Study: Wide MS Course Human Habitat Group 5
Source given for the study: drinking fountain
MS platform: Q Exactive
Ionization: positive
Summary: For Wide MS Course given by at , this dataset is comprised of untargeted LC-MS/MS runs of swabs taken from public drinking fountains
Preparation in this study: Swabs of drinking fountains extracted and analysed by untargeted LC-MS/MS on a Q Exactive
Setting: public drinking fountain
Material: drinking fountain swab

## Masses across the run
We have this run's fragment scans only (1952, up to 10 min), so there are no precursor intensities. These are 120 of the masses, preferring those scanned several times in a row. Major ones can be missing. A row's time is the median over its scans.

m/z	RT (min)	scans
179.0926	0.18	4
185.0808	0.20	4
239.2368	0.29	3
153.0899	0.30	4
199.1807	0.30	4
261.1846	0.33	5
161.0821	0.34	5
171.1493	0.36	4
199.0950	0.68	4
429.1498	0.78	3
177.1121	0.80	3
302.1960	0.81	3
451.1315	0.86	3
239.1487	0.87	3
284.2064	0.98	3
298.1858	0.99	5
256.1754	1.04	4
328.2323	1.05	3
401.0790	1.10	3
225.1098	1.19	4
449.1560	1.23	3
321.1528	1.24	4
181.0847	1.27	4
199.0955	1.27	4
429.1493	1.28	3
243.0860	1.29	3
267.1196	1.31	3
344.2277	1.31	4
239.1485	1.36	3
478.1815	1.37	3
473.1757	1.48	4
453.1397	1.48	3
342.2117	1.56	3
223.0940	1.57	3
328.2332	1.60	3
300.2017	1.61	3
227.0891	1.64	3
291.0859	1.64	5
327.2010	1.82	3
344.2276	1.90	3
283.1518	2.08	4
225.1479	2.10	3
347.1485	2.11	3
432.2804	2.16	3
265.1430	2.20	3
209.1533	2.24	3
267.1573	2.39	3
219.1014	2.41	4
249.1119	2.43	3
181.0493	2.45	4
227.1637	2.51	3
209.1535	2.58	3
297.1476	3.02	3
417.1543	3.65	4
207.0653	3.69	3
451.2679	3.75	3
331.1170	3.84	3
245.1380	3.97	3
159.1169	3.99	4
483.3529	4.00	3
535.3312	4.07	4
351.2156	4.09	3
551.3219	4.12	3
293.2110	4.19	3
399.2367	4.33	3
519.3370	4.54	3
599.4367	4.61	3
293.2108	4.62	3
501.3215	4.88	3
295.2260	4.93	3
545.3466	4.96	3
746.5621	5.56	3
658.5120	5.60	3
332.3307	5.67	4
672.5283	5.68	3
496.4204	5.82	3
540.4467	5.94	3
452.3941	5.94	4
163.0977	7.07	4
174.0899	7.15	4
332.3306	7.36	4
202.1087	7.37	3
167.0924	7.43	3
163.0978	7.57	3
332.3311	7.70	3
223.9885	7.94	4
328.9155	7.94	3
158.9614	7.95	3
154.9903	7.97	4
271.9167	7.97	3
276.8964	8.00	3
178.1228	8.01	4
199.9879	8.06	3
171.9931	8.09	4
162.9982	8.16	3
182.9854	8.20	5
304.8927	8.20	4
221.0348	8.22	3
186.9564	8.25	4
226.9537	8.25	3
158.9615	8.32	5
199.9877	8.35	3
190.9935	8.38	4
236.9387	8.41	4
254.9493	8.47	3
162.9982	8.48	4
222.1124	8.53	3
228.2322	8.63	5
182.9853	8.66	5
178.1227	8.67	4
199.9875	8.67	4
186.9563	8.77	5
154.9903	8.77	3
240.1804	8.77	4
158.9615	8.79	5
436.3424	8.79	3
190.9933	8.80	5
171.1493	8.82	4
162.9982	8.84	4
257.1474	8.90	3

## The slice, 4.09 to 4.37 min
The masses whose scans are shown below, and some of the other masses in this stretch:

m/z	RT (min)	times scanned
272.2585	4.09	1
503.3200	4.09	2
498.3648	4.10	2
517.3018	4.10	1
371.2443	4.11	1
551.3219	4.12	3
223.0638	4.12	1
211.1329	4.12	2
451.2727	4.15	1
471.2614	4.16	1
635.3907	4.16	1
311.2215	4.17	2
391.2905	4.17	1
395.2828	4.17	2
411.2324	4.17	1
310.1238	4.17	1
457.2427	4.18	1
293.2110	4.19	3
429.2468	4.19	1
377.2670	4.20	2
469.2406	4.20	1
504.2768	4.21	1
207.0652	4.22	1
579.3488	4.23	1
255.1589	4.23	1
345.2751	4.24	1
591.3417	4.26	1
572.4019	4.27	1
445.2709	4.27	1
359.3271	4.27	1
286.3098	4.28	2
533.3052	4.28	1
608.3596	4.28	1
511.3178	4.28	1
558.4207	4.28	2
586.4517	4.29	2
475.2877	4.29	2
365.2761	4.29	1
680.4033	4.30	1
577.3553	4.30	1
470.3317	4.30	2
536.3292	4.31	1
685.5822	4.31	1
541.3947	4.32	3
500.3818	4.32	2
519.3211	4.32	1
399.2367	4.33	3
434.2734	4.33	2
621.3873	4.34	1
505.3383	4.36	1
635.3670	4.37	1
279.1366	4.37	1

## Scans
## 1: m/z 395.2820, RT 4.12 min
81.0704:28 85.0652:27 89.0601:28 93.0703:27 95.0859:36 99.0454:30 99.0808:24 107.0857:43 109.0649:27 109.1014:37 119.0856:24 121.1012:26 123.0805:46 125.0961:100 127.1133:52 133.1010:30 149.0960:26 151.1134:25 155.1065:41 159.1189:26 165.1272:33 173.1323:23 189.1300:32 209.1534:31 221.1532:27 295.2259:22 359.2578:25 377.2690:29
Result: Fragments with one fitting formula: 173.1323 C13H17+, 165.1272 C11H17O+, 155.1065 C9H15O2+, 149.0960 C10H13O+, 125.0961 C8H13O+, 123.0805 C8H11O+, 121.1012 C9H13+, 119.0856 C9H11+, 109.1014 C8H13+, 109.0649 C7H9O+, 107.0857 C8H11+, 99.0808 C6H11O+, 95.0859 C7H11+, 93.0703 C7H9+, 89.0601 C4H9O2+, 85.0652 C5H9O+, 81.0704 C6H9+.

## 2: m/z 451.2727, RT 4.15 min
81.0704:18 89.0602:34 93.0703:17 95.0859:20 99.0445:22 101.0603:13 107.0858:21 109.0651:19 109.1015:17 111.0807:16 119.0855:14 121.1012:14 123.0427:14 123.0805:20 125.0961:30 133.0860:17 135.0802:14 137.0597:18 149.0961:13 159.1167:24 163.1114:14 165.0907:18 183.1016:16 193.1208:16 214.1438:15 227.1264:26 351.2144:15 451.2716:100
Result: Best ion formula, uncertain: C21H40NO9+. What was isolated is the M+1 isotope of that ion. Estimated probability 0.54.

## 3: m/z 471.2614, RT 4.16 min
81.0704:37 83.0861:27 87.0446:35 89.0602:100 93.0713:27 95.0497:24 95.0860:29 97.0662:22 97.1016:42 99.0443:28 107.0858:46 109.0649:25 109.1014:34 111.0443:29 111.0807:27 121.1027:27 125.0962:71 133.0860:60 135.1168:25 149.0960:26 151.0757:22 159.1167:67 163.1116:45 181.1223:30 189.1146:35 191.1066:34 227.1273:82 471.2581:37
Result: Fragments with one fitting formula: 163.1116 C11H15O+, 159.1167 C12H15+, 151.0757 C9H11O2+, 149.0960 C10H13O+, 135.1168 C10H15+, 125.0962 C8H13O+, 111.0807 C7H11O+, 111.0443 C6H7O2+, 109.1014 C8H13+, 109.0649 C7H9O+, 107.0858 C8H11+, 99.0443 C5H7O2+, 97.1016 C7H13+, 95.0860 C7H11+, 95.0497 C6H7O+, 89.0602 C4H9O2+, 87.0446 C4H7O2+, 83.0861 C6H11+, 81.0704 C6H9+.

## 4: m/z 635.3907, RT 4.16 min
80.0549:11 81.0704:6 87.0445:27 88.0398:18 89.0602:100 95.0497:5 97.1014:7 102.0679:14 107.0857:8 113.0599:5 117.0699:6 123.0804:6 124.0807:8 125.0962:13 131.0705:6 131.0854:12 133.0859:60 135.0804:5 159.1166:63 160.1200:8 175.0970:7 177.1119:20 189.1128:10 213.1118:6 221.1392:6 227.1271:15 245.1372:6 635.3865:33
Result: Fragments with one fitting formula: 159.1166 C12H15+, 135.0804 C9H11O+, 131.0854 C10H11+, 131.0705 C6H11O3+, 125.0962 C8H13O+, 123.0804 C8H11O+, 117.0699 C9H9+, 113.0599 C6H9O2+, 107.0857 C8H11+, 97.1014 C7H13+, 95.0497 C6H7O+, 89.0602 C4H9O2+, 88.0398 C3H6NO2+, 87.0445 C4H7O2+, 81.0704 C6H9+. Ranked ion formulas (unconfirmed): C34H55N2O9+ 0.11.

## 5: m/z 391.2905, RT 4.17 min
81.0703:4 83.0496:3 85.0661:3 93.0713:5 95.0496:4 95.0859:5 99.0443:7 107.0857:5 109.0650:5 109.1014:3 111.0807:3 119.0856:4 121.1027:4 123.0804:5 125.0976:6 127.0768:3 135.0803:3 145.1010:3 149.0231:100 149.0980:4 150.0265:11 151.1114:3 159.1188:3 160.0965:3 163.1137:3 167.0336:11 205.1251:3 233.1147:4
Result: Fragments with one fitting formula: 107.0857 C8H11+, 99.0443 C5H7O2+.

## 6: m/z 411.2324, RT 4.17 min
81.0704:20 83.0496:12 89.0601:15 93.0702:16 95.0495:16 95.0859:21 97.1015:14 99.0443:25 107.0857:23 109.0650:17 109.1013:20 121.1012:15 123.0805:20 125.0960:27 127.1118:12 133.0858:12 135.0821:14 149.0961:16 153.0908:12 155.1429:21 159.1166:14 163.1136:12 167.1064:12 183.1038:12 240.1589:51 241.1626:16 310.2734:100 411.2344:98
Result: Fragments with one fitting formula: 159.1166 C12H15+, 155.1429 C10H19O+, 149.0961 C10H13O+, 127.1118 C8H15O+, 125.0960 C8H13O+, 123.0805 C8H11O+, 121.1012 C9H13+, 109.1013 C8H13+, 109.0650 C7H9O+, 107.0857 C8H11+, 99.0443 C5H7O2+, 97.1015 C7H13+, 95.0859 C7H11+, 95.0495 C6H7O+, 93.0702 C7H9+, 89.0601 C4H9O2+, 83.0496 C5H7O+, 81.0704 C6H9+.

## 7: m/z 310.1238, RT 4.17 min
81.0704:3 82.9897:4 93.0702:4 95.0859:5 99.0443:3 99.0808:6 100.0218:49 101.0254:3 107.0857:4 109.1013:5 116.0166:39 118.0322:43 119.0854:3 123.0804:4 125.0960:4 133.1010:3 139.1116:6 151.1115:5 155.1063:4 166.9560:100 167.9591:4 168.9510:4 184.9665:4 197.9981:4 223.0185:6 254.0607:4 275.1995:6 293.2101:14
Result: Fragments with one fitting formula: 99.0808 C6H11O+.

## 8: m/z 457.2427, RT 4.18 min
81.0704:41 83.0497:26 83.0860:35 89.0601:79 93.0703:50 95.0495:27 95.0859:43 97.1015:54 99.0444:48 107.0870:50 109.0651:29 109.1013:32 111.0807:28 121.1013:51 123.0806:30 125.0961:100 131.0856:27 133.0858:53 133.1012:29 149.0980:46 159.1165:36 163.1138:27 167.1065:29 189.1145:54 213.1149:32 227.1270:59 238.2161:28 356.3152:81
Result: Fragments with one fitting formula: 159.1165 C12H15+, 131.0856 C10H11+, 125.0961 C8H13O+, 123.0806 C8H11O+, 121.1013 C9H13+, 111.0807 C7H11O+, 109.1013 C8H13+, 109.0651 C7H9O+, 99.0444 C5H7O2+, 97.1015 C7H13+, 95.0859 C7H11+, 95.0495 C6H7O+, 93.0703 C7H9+, 89.0601 C4H9O2+, 83.0860 C6H11+, 83.0497 C5H7O+, 81.0704 C6H9+.

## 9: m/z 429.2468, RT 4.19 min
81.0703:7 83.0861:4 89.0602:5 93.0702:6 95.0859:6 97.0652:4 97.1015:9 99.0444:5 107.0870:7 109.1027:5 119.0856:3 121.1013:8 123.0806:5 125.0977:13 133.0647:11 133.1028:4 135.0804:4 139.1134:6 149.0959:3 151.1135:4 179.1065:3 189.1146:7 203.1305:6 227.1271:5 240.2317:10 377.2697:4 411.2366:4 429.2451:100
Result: Losses from the precursor: H2O to 411.2366. Fragments with one fitting formula: 149.0959 C10H13O+, 135.0804 C9H11O+, 123.0806 C8H11O+, 121.1013 C9H13+, 119.0856 C9H11+, 99.0444 C5H7O2+, 97.1015 C7H13+, 97.0652 C6H9O+, 95.0859 C7H11+, 93.0702 C7H9+, 89.0602 C4H9O2+, 83.0861 C6H11+, 81.0703 C6H9+.

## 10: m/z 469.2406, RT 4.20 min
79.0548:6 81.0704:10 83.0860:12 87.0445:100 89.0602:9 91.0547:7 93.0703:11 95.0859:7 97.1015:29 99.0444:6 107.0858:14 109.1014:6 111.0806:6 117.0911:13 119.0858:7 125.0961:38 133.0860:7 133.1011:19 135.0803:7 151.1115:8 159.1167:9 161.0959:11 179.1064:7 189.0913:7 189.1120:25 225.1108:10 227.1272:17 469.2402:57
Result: Best ion formula, uncertain: C22H38NaO9+.
Annotated peaks: 79.0548: C6H7+ | 81.0704: C6H9+ | 83.0860: C6H11+ | 87.0445: C4H7O2+ | 89.0602: C4H9O2+ | 91.0547: C7H7+ | 93.0703: C7H9+ | 95.0859: C7H11+ | 97.1015: C7H13+ | 99.0444: C5H7O2+ | 107.0858: C8H11+ | 109.1014: C8H13+ | 111.0806: C7H11O+ | 117.0911: C6H13O2+ | 119.0858: C9H11+ | 125.0961: C8H13O+ | 135.0803: C9H11O+ | 151.1115: C10H15O+ | 159.1167: C12H15+ | 161.0959: C11H13O+ | 179.1064: C11H15O2+ | 189.0913: C12H13O2+ | 189.1120: C9H17O4+ | 227.1272: C12H19O4+ | 469.2402: precursor

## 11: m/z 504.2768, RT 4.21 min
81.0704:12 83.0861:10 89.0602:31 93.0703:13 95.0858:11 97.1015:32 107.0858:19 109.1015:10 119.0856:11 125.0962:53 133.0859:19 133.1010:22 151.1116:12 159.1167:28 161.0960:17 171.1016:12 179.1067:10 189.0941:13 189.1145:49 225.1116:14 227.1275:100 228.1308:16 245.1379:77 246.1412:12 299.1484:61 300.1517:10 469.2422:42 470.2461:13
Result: Fragments with one fitting formula: 171.1016 C9H15O3+, 159.1167 C12H15+, 151.1116 C10H15O+, 125.0962 C8H13O+, 119.0856 C9H11+, 109.1015 C8H13+, 107.0858 C8H11+, 97.1015 C7H13+, 95.0858 C7H11+, 93.0703 C7H9+, 89.0602 C4H9O2+, 83.0861 C6H11+, 81.0704 C6H9+.

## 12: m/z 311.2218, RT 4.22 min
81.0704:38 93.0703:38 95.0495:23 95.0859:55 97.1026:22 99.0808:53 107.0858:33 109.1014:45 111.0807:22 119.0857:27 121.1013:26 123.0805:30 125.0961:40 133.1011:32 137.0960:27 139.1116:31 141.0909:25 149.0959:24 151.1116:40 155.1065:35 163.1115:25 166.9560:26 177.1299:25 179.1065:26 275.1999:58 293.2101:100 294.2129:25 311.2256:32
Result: Composition C18H31O4+; not identified further. Estimated probability 1.00.
Annotated peaks: 81.0704: C6H9+ | 93.0703: C7H9+ | 95.0495: C6H7O+ | 95.0859: C7H11+ | 99.0808: C6H11O+ | 107.0858: C8H11+ | 109.1014: C8H13+ | 111.0807: C7H11O+ | 119.0857: C9H11+ (C9H20O4 lost) | 121.1013: C9H13+ (C9H18O4 lost) | 123.0805: C8H11O+ (C10H20O3 lost) | 125.0961: C8H13O+ (C10H18O3 lost) | 137.0960: C9H13O+ (C9H18O3 lost) | 139.1116: C9H15O+ (C9H16O3 lost) | 141.0909: C8H13O2+ (C10H18O2 lost) | 149.0959: C10H13O+ (C8H18O3 lost) | 151.1116: C10H15O+ (C8H16O3 lost) | 155.1065: C9H15O2+ (C9H16O2 lost) | 163.1115: C11H15O+ (C7H16O3 lost) | 179.1065: C11H15O2+ (C7H16O2 lost) | 275.1999: C18H27O2+ (2 H2O lost) | 293.2101: C18H29O3+ (H2O lost)

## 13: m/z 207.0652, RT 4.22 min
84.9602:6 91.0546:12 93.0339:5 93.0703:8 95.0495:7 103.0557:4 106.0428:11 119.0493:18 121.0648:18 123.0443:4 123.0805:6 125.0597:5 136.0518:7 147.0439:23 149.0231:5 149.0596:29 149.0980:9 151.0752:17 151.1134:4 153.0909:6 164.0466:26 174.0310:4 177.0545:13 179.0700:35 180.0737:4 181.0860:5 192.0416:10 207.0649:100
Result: Composition C11H11O4+; not identified further. Estimated probability 1.00.
Annotated peaks: 91.0546: C7H7+ (C4H4O4 lost) | 93.0339: C6H5O+ (C5H6O3 lost) | 93.0703: C7H9+ (C4H2O4 lost) | 95.0495: C6H7O+ (C5H4O3 lost) | 119.0493: C8H7O+ (C3H4O3 lost) | 121.0648: C8H9O+ (C3H2O3 lost) | 123.0443: C7H7O2+ (C4H4O2 lost) | 123.0805: C8H11O+ (C3O3 lost) | 125.0597: C7H9O2+ (C4H2O2 lost) | 136.0518: C8H8O2+• | 147.0439: C9H7O2+ (C2H4O2 lost) | 149.0231: C8H5O3+ (C3H6O lost) | 149.0596: C9H9O2+ (C2H2O2 lost) | 151.0752: C9H11O2+ (C2O2 lost) | 164.0466: C9H8O3+• | 174.0310: C10H6O3+• | 177.0545: C10H9O3+ (CH2O lost) | 179.0700: C10H11O3+ (CO lost) | 192.0416: C10H8O4+• | 207.0649: precursor

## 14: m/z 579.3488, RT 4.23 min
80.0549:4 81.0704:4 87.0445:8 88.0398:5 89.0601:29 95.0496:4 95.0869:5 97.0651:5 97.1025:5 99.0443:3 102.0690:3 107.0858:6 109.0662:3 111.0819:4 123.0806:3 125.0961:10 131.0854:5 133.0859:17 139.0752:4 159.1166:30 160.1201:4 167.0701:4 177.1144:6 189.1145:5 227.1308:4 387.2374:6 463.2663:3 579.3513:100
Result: Best ion formula, uncertain: C27H56KO10+. Another ion of the same compound would help confirm this. Estimated probability 0.53.
Annotated peaks: 81.0704: C6H9+ | 87.0445: C4H7O2+ | 89.0601: C4H9O2+ | 95.0496: C6H7O+ | 97.0651: C6H9O+ | 99.0443: C5H7O2+ | 107.0858: C8H11+ | 123.0806: C8H11O+ | 125.0961: C8H13O+ | 131.0854: C10H11+ | 139.0752: C8H11O2+ | 159.1166: C12H15+ | 167.0701: C9H11O3+ | 463.2663: C21H44KO8+ (C6H12O2 lost) | 579.3513: precursor

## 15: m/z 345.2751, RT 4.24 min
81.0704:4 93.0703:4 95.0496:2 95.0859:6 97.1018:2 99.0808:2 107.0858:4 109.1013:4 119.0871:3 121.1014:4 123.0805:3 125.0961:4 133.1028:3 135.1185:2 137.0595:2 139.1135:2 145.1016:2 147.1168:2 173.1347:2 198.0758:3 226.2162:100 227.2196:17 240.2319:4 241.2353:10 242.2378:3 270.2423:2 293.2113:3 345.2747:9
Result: Fragments with one fitting formula: 95.0859 C7H11+. Ranked ion formulas (unconfirmed): C18H37N2O4+ 0.14.

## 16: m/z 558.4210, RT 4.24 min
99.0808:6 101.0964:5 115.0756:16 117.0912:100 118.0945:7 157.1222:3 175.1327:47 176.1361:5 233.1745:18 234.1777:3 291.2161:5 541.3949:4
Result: Tentatively PPG (9), CC(O)COC(C)COC(C)COC(C)COC(C)COC(C)COC(C)COC(C)COC(C)CO (C27H56O10, [M+NH4]+). Estimated probability 0.67. Class: Organooxygen compounds.
Structure candidates for C27H56O10 [M+NH4]+, most likely first: PPG (9), CC(O)COC(C)COC(C)COC(C)COC(C)COC(C)COC(C)COC(C)COC(C)CO (0.67) | something else (0.33)
Annotated peaks: 99.0808: C6H11O+ | 101.0964: C6H13O+ | 115.0756: C6H11O2+ | 117.0912: C6H13O2+ | 175.1327: C9H19O3+ | 233.1745: C12H25O4+ | 291.2161: C15H31O5+

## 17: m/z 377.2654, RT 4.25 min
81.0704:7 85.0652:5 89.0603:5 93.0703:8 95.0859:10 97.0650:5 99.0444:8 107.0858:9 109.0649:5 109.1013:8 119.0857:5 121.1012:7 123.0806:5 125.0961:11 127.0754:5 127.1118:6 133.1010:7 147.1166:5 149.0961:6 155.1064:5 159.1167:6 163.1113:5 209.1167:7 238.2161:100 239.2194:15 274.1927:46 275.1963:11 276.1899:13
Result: Fragments with one fitting formula: 159.1167 C12H15+, 155.1064 C9H15O2+, 149.0961 C10H13O+, 147.1166 C11H15+, 127.1118 C8H15O+, 125.0961 C8H13O+, 123.0806 C8H11O+, 121.1012 C9H13+, 109.1013 C8H13+, 109.0649 C7H9O+, 107.0858 C8H11+, 99.0444 C5H7O2+, 95.0859 C7H11+, 93.0703 C7H9+, 81.0704 C6H9+.

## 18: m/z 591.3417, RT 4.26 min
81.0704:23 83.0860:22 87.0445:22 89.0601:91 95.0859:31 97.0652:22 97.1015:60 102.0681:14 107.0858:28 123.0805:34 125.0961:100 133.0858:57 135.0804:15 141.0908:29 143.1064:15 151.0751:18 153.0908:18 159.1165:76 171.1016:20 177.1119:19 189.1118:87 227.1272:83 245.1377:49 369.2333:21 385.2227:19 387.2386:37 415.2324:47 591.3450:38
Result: Fragments with one fitting formula: 171.1016 C9H15O3+, 159.1165 C12H15+, 143.1064 C8H15O2+, 141.0908 C8H13O2+, 135.0804 C9H11O+, 125.0961 C8H13O+, 123.0805 C8H11O+, 107.0858 C8H11+, 97.1015 C7H13+, 97.0652 C6H9O+, 95.0859 C7H11+, 89.0601 C4H9O2+, 87.0445 C4H7O2+, 83.0860 C6H11+, 81.0704 C6H9+.

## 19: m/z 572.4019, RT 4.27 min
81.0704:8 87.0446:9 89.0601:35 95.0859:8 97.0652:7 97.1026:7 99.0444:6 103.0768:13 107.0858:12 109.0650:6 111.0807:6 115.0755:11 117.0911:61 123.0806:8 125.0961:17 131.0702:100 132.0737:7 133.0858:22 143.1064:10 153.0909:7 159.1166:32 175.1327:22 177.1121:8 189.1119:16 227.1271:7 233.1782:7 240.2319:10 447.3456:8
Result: Ion C27H58NO11+, likely [M+NH4]+ of C27H54O11; structure open. This scan alone may not settle the call. Estimated probability 0.90.
Structure candidates for C27H54O11 [M+NH4]+, most likely first: CC(O)COC(C)COC(C)COC(C)COC(C)COC(C)COC(C)COC(C)COC(C)C(=O)O (in silico) (0.08) | CC(O)COC(C)COC(C)COC(C)COC(C)COC(C)COC(C)COC(C)COCCC(=O)O (0.05) | CC(O)COC(C)COC(C)COC(C)C(=O)OC(C)COC(C)COC(C)COC(C)COC(C)CO (0.05) | something else (0.82)
Annotated peaks: 81.0704: C6H9+ | 87.0446: C4H7O2+ | 89.0601: C4H9O2+ | 95.0859: C7H11+ | 97.0652: C6H9O+ | 99.0444: C5H7O2+ | 107.0858: C8H11+ | 109.0650: C7H9O+ | 111.0807: C7H11O+ | 115.0755: C6H11O2+ | 117.0911: C6H13O2+ | 123.0806: C8H11O+ | 125.0961: C8H13O+ | 131.0702: C6H11O3+ | 143.1064: C8H15O2+ | 153.0909: C9H13O2+ | 159.1166: C12H15+ | 175.1327: C9H19O3+ | 189.1119: C9H17O4+ | 227.1271: C12H19O4+ | 240.2319: C15H30NO+

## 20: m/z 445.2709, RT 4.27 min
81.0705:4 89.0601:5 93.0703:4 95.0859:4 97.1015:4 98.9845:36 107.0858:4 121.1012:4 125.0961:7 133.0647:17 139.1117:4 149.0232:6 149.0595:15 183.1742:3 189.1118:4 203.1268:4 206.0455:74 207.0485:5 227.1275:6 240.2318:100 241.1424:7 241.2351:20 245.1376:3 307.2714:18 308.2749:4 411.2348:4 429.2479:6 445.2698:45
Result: Likely CCCCCCCCCCCC(=O)NCCC[N+](C)(C)CC(O)CS(=O)(=O)[O-] or a close isomer (C20H42N2O5S, [M+Na]+). Estimated probability 0.71.
Annotated peaks: 81.0705: C6H9+ | 95.0859: C7H11+ | 97.1015: C7H13+ | 107.0858: C8H11+ | 121.1012: C9H13+ | 125.0961: C8H13O+ | 133.0647: C9H9O+ | 149.0232: C8H5O3+ | 149.0595: C9H9O2+ | 189.1118: C9H17O4+ | 227.1275: C12H19O4+ | 240.2318: C15H30NO+ | 241.1424: C13H21O4+ | 307.2714: C17H36N2NaO+ (C3H6O4S lost) | 445.2698: precursor

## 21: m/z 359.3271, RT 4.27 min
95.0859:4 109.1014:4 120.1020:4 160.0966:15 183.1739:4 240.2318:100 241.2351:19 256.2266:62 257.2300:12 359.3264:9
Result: Likely CCCCCCCCCCCC(=O)NCCC[N+](C)(C)CC(O)CO or a close isomer (C20H43N2O3, [M]+). Estimated probability 0.71. Class: Fatty Acyls.
Annotated peaks: 95.0859: C7H11+ | 160.0966: C7H14NO3+ (C13H29N lost) | 183.1739: C12H23O+ (C8H20N2O2 lost) | 240.2318: C15H30NO+ (C5H13NO2 lost) | 256.2266: C15H30NO2+ (C5H13NO lost) | 359.3264: precursor

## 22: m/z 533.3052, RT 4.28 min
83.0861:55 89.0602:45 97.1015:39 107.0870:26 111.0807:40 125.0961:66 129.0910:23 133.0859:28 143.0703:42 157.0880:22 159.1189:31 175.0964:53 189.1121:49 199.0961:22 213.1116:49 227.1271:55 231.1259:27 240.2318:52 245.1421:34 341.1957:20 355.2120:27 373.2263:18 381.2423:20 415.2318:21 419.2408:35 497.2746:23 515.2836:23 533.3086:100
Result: Fragments with one fitting formula: 143.0703 C7H11O3+, 129.0910 C7H13O2+, 125.0961 C8H13O+, 111.0807 C7H11O+, 97.1015 C7H13+, 89.0602 C4H9O2+, 83.0861 C6H11+.

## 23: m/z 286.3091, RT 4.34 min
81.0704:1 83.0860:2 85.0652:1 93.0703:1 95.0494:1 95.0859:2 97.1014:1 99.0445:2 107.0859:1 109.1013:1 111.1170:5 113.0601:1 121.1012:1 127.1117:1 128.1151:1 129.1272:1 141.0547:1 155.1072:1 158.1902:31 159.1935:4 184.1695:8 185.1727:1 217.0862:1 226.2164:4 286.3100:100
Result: Best ion formula, uncertain: C18H40NO+. Estimated probability 0.82.
Annotated peaks: 81.0704: C6H9+ | 83.0860: C6H11+ | 95.0859: C7H11+ | 109.1013: C8H13+ | 111.1170: C8H15+ | 127.1117: C8H15O+ | 158.1902: C10H24N+ (C8H16O lost) | 286.3100: precursor

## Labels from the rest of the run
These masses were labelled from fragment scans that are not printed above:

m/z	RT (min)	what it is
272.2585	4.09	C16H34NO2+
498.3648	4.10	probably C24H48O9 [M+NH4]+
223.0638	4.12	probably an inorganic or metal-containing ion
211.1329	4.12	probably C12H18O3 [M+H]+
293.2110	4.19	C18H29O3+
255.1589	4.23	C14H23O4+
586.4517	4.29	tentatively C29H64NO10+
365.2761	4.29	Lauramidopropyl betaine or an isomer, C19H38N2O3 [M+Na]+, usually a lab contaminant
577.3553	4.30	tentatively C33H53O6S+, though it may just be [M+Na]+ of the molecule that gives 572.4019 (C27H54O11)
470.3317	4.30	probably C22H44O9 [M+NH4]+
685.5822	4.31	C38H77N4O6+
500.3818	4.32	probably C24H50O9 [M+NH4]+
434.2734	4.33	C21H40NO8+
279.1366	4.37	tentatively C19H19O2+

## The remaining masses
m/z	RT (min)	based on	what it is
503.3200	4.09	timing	probably [M+Na]+ of the molecule that gives 498.3648 (C24H48O9)
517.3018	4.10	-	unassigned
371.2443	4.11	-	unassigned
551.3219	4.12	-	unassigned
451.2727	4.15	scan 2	perhaps an isotope peak of C21H40NO9+
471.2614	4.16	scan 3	unassigned
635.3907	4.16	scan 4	unassigned
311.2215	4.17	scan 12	C18H31O4+
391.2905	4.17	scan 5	unassigned
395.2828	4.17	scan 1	unassigned
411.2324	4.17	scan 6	unassigned
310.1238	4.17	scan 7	unassigned
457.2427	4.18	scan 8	unassigned
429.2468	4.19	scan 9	unassigned
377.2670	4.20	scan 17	unassigned
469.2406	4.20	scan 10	tentatively C22H38NaO9+
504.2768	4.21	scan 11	unassigned
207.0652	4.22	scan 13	C11H11O4+
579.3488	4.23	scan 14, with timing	probably [M+K]+ of the molecule that gives 558.4207 (tentatively PPG (9)), usually a lab contaminant
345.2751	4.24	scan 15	unassigned
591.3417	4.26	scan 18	unassigned
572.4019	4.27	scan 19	probably C27H54O11 [M+NH4]+
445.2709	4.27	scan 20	likely CCCCCCCCCCCC(=O)NCCC[N+](C)(C)CC(O)CS(=O)(=O)[O-] or an isomer, C20H42N2O5S [M+Na]+, usually a lab contaminant
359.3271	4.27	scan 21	likely CCCCCCCCCCCC(=O)NCCC[N+](C)(C)CC(O)CO or an isomer, C20H43N2O3 [M]+, usually a lab contaminant
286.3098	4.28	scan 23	tentatively C18H40NO+
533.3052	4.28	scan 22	unassigned
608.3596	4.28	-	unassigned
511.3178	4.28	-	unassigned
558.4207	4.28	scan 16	tentatively PPG (9), C27H56O10 [M+NH4]+, usually a lab contaminant
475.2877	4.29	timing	probably [M+Na]+ of the molecule that gives 470.3317 (C22H44O9)
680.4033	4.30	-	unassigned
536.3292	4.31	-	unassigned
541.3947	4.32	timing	probably [M+H]+ of the molecule that gives 558.4207 (tentatively PPG (9)), usually a lab contaminant
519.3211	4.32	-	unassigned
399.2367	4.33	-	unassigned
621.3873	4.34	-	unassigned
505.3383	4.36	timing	probably [M+Na]+ of the molecule that gives 500.3818 (C24H50O9)
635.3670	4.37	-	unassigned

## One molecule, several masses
- At 4.10 min, 2 masses probably come from one molecule, C24H48O9: 498.3648 [M+NH4]+ and 503.3200 [M+Na]+.
- At 4.28 min, 3 masses probably come from one molecule, tentatively PPG (9) (C27H56O10), usually a lab contaminant: 558.4207 [M+NH4]+, 541.3947 [M+H]+ and 579.3488 [M+K]+.
- At 4.30 min, 2 masses probably come from one molecule, C22H44O9: 470.3317 [M+NH4]+ and 475.2877 [M+Na]+.
- At 4.32 min, 2 masses probably come from one molecule, C24H50O9: 500.3818 [M+NH4]+ and 505.3383 [M+Na]+.